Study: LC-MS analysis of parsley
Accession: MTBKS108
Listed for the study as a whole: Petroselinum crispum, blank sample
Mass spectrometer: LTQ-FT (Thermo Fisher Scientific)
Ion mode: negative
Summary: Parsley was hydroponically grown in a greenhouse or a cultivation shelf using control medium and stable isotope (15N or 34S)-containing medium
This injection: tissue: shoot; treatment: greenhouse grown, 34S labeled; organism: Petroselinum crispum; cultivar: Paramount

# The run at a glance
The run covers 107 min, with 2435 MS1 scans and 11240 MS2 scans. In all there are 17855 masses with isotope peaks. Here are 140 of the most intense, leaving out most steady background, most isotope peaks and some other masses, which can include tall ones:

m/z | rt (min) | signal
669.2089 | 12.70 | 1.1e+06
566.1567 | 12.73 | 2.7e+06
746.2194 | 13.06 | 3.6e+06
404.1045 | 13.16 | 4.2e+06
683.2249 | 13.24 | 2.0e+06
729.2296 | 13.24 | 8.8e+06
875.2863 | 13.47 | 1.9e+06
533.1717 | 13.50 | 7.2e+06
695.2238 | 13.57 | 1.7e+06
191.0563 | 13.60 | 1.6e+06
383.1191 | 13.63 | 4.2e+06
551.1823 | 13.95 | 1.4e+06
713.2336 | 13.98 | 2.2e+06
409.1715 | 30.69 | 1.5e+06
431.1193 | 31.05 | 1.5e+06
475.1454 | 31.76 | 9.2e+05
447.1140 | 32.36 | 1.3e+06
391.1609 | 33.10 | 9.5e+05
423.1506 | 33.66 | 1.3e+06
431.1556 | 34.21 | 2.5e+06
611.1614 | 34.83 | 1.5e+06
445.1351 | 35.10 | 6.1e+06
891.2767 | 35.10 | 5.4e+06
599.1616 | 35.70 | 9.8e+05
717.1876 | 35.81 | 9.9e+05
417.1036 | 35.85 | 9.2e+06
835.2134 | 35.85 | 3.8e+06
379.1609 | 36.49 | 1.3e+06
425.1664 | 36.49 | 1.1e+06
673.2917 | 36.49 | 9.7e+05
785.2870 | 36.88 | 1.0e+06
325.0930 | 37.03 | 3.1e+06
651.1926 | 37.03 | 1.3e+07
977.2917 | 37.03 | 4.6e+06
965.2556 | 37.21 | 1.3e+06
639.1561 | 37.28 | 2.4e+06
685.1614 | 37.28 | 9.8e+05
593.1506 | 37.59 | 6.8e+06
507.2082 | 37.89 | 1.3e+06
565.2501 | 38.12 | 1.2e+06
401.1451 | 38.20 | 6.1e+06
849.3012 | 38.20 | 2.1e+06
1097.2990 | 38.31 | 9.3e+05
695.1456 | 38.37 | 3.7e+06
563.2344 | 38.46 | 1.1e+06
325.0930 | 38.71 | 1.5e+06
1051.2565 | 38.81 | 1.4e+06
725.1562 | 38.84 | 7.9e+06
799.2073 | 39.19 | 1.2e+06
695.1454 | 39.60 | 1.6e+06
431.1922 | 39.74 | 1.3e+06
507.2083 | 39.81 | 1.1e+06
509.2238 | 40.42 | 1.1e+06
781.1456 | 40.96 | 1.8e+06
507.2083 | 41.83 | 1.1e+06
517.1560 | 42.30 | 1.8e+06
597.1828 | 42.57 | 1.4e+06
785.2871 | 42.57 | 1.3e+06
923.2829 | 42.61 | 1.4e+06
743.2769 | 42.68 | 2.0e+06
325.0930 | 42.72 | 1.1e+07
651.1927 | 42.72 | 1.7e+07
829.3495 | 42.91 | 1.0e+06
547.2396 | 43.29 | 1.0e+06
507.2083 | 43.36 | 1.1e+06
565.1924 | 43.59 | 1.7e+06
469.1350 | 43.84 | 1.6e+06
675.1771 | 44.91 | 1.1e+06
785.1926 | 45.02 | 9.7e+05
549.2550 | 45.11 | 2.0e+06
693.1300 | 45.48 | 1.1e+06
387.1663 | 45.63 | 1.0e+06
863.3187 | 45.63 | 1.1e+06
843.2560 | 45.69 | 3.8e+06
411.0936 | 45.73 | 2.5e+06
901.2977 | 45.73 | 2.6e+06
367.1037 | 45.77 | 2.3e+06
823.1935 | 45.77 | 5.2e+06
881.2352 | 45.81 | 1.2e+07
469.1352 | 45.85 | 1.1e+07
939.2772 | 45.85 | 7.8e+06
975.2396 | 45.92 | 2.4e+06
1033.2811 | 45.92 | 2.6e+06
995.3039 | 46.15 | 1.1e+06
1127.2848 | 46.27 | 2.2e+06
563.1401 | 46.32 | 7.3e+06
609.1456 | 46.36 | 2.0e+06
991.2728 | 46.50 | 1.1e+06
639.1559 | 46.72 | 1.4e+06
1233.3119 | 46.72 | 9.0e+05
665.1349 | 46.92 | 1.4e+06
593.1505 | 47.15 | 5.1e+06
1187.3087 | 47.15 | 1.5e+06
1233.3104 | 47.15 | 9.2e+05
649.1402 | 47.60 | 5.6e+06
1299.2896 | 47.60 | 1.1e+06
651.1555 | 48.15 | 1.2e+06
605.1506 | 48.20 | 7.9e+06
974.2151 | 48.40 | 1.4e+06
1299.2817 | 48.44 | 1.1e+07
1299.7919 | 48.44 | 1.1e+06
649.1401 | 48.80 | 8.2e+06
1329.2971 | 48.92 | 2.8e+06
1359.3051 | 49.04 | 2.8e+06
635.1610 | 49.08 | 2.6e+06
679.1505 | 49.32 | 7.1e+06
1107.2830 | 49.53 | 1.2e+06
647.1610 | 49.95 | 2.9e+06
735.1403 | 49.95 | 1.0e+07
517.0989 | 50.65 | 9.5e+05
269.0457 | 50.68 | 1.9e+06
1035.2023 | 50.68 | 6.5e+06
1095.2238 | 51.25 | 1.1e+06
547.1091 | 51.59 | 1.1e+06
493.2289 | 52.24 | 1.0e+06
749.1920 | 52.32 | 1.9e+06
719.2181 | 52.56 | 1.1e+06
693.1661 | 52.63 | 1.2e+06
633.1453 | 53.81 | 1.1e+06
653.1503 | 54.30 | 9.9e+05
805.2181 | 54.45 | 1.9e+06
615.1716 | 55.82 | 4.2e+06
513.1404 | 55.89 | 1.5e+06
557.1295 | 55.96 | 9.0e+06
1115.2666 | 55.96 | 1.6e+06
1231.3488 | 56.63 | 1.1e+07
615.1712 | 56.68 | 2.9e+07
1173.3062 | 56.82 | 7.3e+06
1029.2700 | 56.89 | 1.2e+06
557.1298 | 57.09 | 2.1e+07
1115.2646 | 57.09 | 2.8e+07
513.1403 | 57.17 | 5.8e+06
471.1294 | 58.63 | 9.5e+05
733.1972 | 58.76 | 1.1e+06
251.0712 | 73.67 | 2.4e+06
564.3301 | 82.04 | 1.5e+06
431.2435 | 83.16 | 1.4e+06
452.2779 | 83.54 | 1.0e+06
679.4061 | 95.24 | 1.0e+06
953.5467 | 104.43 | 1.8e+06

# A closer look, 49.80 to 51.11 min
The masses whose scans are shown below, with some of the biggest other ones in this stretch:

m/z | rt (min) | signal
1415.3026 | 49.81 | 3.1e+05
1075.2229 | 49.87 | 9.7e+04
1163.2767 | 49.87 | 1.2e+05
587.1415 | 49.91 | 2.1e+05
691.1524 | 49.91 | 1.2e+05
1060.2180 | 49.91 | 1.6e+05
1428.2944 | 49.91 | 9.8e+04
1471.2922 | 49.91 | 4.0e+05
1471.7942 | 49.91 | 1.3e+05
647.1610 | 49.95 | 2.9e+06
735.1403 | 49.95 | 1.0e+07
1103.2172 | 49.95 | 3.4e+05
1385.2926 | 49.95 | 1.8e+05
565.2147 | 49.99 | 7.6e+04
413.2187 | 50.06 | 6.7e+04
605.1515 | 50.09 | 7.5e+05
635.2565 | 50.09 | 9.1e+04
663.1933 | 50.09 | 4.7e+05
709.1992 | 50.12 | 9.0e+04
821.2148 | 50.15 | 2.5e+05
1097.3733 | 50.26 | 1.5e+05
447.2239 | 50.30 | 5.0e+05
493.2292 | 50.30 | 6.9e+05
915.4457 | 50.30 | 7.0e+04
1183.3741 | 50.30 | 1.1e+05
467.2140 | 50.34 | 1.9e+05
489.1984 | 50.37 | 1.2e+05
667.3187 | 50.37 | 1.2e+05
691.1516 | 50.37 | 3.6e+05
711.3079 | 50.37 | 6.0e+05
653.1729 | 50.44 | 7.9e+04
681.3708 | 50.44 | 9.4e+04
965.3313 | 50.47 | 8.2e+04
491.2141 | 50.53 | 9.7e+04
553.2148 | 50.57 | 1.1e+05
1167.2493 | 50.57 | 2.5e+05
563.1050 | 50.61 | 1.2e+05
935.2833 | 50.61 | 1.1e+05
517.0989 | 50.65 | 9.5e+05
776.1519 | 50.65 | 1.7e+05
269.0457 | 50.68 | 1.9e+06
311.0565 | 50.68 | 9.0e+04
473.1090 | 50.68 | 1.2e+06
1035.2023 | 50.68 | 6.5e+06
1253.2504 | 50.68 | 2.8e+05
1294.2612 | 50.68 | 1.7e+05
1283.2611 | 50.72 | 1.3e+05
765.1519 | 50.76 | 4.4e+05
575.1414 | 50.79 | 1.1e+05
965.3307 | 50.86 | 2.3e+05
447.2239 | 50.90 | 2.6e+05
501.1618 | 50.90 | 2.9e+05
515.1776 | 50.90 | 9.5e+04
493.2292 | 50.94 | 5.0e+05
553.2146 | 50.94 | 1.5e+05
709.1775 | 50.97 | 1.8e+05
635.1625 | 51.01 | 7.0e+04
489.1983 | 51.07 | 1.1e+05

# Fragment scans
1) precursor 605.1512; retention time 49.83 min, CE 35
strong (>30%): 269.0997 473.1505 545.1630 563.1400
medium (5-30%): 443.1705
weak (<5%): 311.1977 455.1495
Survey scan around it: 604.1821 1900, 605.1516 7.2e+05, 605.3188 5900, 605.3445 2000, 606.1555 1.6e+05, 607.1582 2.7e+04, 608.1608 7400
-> Ion formula probably C28H29O15-. This scan alone may not settle the call.

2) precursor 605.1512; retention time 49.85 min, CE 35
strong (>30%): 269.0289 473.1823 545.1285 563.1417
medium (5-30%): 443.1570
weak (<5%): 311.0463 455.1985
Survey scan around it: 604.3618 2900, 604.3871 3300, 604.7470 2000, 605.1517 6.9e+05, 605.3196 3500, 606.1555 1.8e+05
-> Ion formula probably C28H29O15-.
Assigned peaks: m/z 473.1823 C25H29O9- | m/z 545.1285 C26H25O13- (C2H4O2 lost) | m/z 563.1417 C26H27O14- (C2H2O lost)

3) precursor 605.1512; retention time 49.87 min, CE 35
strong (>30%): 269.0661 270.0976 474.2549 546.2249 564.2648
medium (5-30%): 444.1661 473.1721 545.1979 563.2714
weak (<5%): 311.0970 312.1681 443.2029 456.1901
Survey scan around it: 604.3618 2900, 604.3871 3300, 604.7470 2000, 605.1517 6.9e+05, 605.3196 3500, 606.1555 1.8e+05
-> Ion formula probably C28H29O15-.

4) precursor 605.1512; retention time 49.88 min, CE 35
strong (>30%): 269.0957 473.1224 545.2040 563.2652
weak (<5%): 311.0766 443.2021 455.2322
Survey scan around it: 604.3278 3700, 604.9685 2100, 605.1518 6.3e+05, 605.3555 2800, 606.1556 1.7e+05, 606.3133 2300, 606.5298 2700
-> Ion formula probably C28H29O15-. This scan alone may not settle the call.

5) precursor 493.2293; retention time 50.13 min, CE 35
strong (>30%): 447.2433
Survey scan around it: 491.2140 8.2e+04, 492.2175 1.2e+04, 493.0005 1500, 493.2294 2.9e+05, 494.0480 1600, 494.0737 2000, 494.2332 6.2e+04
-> Ion formula probably C22H37O12-. This scan alone may not settle the call. Much of the strong signal is not assigned to this ion.

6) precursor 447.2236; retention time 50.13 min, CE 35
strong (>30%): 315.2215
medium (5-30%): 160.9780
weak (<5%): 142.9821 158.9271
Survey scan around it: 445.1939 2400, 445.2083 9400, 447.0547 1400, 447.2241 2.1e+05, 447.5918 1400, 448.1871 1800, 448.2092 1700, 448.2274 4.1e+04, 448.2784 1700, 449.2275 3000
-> Ion formula probably C21H35O10-. Another ion of the same compound would help confirm this. Much of the strong signal is not assigned to this ion.

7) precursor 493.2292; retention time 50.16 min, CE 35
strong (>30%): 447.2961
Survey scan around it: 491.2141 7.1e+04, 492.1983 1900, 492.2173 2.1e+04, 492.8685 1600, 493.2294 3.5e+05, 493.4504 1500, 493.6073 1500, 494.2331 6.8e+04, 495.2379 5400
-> Ion formula probably C22H37O12-. This scan alone may not settle the call. Much of the strong signal is not assigned to this ion.

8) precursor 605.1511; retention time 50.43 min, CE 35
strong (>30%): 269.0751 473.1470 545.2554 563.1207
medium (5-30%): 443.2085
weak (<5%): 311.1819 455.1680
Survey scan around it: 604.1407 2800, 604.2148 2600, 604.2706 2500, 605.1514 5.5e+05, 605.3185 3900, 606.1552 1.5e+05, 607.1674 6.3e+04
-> Ion formula probably C28H29O15-. This scan alone may not settle the call. Much of the strong signal is not assigned to this ion.

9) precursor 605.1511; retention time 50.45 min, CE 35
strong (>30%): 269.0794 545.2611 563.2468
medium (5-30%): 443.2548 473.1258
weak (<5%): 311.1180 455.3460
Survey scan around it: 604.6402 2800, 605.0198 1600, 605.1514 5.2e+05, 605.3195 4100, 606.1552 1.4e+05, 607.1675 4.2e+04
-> Ion formula probably C28H29O15-. This scan alone may not settle the call.

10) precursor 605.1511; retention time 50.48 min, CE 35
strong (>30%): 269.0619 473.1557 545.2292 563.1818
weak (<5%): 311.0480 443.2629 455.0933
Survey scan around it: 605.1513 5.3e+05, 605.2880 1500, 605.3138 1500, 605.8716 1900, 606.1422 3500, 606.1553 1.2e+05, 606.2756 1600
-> Ion formula probably C28H29O15-. Much of the strong signal is not assigned to this ion.

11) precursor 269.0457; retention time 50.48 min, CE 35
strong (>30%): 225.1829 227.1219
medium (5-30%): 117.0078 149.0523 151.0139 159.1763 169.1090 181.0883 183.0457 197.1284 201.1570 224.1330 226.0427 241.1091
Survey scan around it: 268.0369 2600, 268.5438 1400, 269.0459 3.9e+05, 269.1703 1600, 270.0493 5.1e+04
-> Ion formula probably C15H9O5-. This scan alone may not settle the call. Much of the strong signal is not assigned to this ion.

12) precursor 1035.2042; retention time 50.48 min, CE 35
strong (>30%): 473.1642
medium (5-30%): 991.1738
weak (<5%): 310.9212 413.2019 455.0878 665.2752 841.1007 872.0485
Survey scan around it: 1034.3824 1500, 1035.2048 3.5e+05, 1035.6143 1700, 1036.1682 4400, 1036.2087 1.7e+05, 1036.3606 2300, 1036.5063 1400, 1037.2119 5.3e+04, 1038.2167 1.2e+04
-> Ion formula probably C48H43O26-.

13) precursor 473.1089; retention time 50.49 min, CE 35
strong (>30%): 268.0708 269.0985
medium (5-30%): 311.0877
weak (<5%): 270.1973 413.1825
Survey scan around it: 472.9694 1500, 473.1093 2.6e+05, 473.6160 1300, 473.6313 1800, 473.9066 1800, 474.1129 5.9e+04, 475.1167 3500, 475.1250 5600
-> Ion formula probably C23H21O11-. Possibly formed in the source.

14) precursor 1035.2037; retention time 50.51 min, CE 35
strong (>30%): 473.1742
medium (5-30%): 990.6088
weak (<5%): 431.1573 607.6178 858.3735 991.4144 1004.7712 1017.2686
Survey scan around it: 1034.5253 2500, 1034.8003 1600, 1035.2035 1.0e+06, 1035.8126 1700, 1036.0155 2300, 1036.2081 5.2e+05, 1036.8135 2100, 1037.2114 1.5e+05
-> Ion formula probably C48H43O26-.
Assigned peaks: m/z 473.1742 C32H25O4-

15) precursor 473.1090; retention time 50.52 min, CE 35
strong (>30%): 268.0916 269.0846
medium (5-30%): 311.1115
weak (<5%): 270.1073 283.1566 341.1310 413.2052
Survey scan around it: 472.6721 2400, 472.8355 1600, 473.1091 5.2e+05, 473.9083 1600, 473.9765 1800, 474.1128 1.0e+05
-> Ion formula probably C23H21O11-. Possibly formed in the source.

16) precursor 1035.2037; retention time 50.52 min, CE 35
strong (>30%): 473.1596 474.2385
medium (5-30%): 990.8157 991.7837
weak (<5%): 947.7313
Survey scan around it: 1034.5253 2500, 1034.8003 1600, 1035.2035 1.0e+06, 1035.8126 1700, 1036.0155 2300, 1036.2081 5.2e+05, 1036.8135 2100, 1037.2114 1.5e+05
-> Ion formula probably C48H43O26-. This scan alone may not settle the call.
Assigned peaks: m/z 473.1596 C28H25O7-

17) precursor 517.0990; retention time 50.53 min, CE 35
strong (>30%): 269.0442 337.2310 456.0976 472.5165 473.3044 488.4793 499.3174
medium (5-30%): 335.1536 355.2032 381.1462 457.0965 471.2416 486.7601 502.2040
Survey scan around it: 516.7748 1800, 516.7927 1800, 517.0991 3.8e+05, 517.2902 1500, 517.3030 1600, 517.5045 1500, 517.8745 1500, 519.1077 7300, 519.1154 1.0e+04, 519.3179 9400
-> Ion formula probably C24H21O13-. Much of the strong signal is not assigned to this ion.

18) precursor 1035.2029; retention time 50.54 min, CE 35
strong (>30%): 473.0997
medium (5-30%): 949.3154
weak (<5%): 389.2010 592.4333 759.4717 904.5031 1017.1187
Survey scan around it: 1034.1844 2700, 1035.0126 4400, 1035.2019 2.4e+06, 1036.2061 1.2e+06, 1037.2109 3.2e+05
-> Ion formula probably C48H43O26-.
Assigned peaks: m/z 473.0997 C12H25O19-

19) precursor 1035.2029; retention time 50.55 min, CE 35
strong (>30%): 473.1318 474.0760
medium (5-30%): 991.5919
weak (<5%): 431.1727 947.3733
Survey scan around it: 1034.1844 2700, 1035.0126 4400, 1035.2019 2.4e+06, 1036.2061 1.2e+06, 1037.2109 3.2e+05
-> Ion formula probably C48H43O26-.

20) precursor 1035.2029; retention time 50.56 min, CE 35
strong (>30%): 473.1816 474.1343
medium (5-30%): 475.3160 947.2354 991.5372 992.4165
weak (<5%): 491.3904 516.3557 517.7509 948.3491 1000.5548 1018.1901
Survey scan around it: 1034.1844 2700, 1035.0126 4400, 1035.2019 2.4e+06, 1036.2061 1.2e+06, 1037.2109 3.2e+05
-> Ion formula probably C48H43O26-.
Assigned peaks: m/z 473.1816 C25H29O9- | m/z 474.1343 C27H22O8-•

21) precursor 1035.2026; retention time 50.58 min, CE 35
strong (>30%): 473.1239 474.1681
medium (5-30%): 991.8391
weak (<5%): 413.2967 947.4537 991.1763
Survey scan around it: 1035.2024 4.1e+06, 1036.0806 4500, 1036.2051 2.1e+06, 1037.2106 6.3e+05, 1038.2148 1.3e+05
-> Ion formula probably C48H43O26-. This scan alone may not settle the call.
Assigned peaks: m/z 473.1239 C27H21O8- | m/z 474.1681 C28H26O7-•

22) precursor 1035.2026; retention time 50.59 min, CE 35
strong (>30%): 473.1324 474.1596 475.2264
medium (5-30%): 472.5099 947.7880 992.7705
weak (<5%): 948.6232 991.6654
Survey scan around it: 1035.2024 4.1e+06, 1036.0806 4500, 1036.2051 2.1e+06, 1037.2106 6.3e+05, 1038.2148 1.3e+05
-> Ion formula probably C48H43O26-. This scan alone may not settle the call.
Assigned peaks: m/z 475.2264 C33H31O3-

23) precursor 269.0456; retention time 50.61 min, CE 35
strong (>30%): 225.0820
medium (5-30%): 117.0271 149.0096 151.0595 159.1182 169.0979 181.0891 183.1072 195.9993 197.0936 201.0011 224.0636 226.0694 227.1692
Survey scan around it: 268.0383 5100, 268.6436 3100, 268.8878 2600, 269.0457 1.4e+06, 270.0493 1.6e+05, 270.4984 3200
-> Ion formula probably C15H9O5-. This scan alone may not settle the call.

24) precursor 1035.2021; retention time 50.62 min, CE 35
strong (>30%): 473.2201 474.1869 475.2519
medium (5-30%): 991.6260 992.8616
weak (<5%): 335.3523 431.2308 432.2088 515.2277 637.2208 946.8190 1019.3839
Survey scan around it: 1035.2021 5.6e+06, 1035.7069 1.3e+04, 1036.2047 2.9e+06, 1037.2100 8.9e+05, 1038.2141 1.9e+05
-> Ion formula probably C48H43O26-. This scan alone may not settle the call.

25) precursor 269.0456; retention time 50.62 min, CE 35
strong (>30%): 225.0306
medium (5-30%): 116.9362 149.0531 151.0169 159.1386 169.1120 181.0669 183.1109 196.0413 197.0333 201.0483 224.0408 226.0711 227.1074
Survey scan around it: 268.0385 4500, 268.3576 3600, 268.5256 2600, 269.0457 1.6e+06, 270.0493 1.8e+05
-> Ion formula probably C15H9O5-.

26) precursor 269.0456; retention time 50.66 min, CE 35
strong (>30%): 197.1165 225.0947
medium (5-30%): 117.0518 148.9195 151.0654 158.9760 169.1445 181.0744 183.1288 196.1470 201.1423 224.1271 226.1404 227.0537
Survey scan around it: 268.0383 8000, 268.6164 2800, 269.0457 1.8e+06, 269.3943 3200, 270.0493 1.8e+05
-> Ion formula probably C15H9O5-. This scan alone may not settle the call.

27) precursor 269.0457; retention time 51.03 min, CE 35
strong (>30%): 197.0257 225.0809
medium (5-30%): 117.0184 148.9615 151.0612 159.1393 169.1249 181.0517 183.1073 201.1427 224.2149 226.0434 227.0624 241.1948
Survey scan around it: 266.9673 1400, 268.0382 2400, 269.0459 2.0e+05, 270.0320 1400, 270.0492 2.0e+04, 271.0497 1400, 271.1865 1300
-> Ion formula probably C15H9O5-. This scan alone may not settle the call.

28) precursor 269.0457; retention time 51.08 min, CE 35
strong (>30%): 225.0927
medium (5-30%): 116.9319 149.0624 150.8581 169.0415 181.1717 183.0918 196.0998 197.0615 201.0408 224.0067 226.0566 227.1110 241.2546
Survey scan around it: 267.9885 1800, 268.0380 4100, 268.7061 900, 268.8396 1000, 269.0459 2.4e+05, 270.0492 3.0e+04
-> Ion formula probably C15H9O5-.

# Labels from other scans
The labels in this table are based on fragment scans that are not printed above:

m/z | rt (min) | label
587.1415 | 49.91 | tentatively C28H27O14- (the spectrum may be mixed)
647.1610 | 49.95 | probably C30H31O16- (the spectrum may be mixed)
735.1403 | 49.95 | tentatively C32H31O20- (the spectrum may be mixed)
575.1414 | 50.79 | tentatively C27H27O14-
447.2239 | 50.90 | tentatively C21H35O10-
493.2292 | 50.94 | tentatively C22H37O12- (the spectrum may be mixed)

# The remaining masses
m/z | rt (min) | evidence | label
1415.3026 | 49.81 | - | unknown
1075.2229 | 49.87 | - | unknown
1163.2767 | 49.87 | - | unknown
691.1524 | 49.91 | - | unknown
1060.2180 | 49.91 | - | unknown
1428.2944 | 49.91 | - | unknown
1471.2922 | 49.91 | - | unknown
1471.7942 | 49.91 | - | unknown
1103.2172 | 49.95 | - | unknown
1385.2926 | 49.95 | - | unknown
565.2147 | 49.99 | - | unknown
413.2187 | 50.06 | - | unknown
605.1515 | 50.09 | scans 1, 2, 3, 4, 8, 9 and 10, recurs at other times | tentatively C28H29O15- (perhaps background, or a peak's tail)
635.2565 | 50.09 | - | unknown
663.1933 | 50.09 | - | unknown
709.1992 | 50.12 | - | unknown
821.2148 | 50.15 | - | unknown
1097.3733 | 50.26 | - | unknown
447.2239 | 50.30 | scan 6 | tentatively C21H35O10- (the spectrum may be mixed)
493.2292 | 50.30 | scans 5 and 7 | tentatively C22H37O12- (the spectrum may be mixed)
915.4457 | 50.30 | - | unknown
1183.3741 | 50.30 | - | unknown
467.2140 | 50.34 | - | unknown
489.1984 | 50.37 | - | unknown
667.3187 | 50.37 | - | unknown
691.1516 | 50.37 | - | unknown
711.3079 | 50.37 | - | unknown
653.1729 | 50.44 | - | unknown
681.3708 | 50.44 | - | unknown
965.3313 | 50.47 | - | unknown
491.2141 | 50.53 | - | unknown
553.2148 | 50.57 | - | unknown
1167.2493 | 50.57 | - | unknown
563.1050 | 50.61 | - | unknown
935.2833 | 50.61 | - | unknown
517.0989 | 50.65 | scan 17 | tentatively C24H21O13- (the spectrum may be mixed)
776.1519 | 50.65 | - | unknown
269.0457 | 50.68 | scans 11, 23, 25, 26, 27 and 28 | tentatively C15H9O5- (the spectrum may be mixed)
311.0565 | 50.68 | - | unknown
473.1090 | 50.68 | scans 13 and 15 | tentatively C23H21O11-
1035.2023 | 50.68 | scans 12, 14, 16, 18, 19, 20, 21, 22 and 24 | tentatively C48H43O26-
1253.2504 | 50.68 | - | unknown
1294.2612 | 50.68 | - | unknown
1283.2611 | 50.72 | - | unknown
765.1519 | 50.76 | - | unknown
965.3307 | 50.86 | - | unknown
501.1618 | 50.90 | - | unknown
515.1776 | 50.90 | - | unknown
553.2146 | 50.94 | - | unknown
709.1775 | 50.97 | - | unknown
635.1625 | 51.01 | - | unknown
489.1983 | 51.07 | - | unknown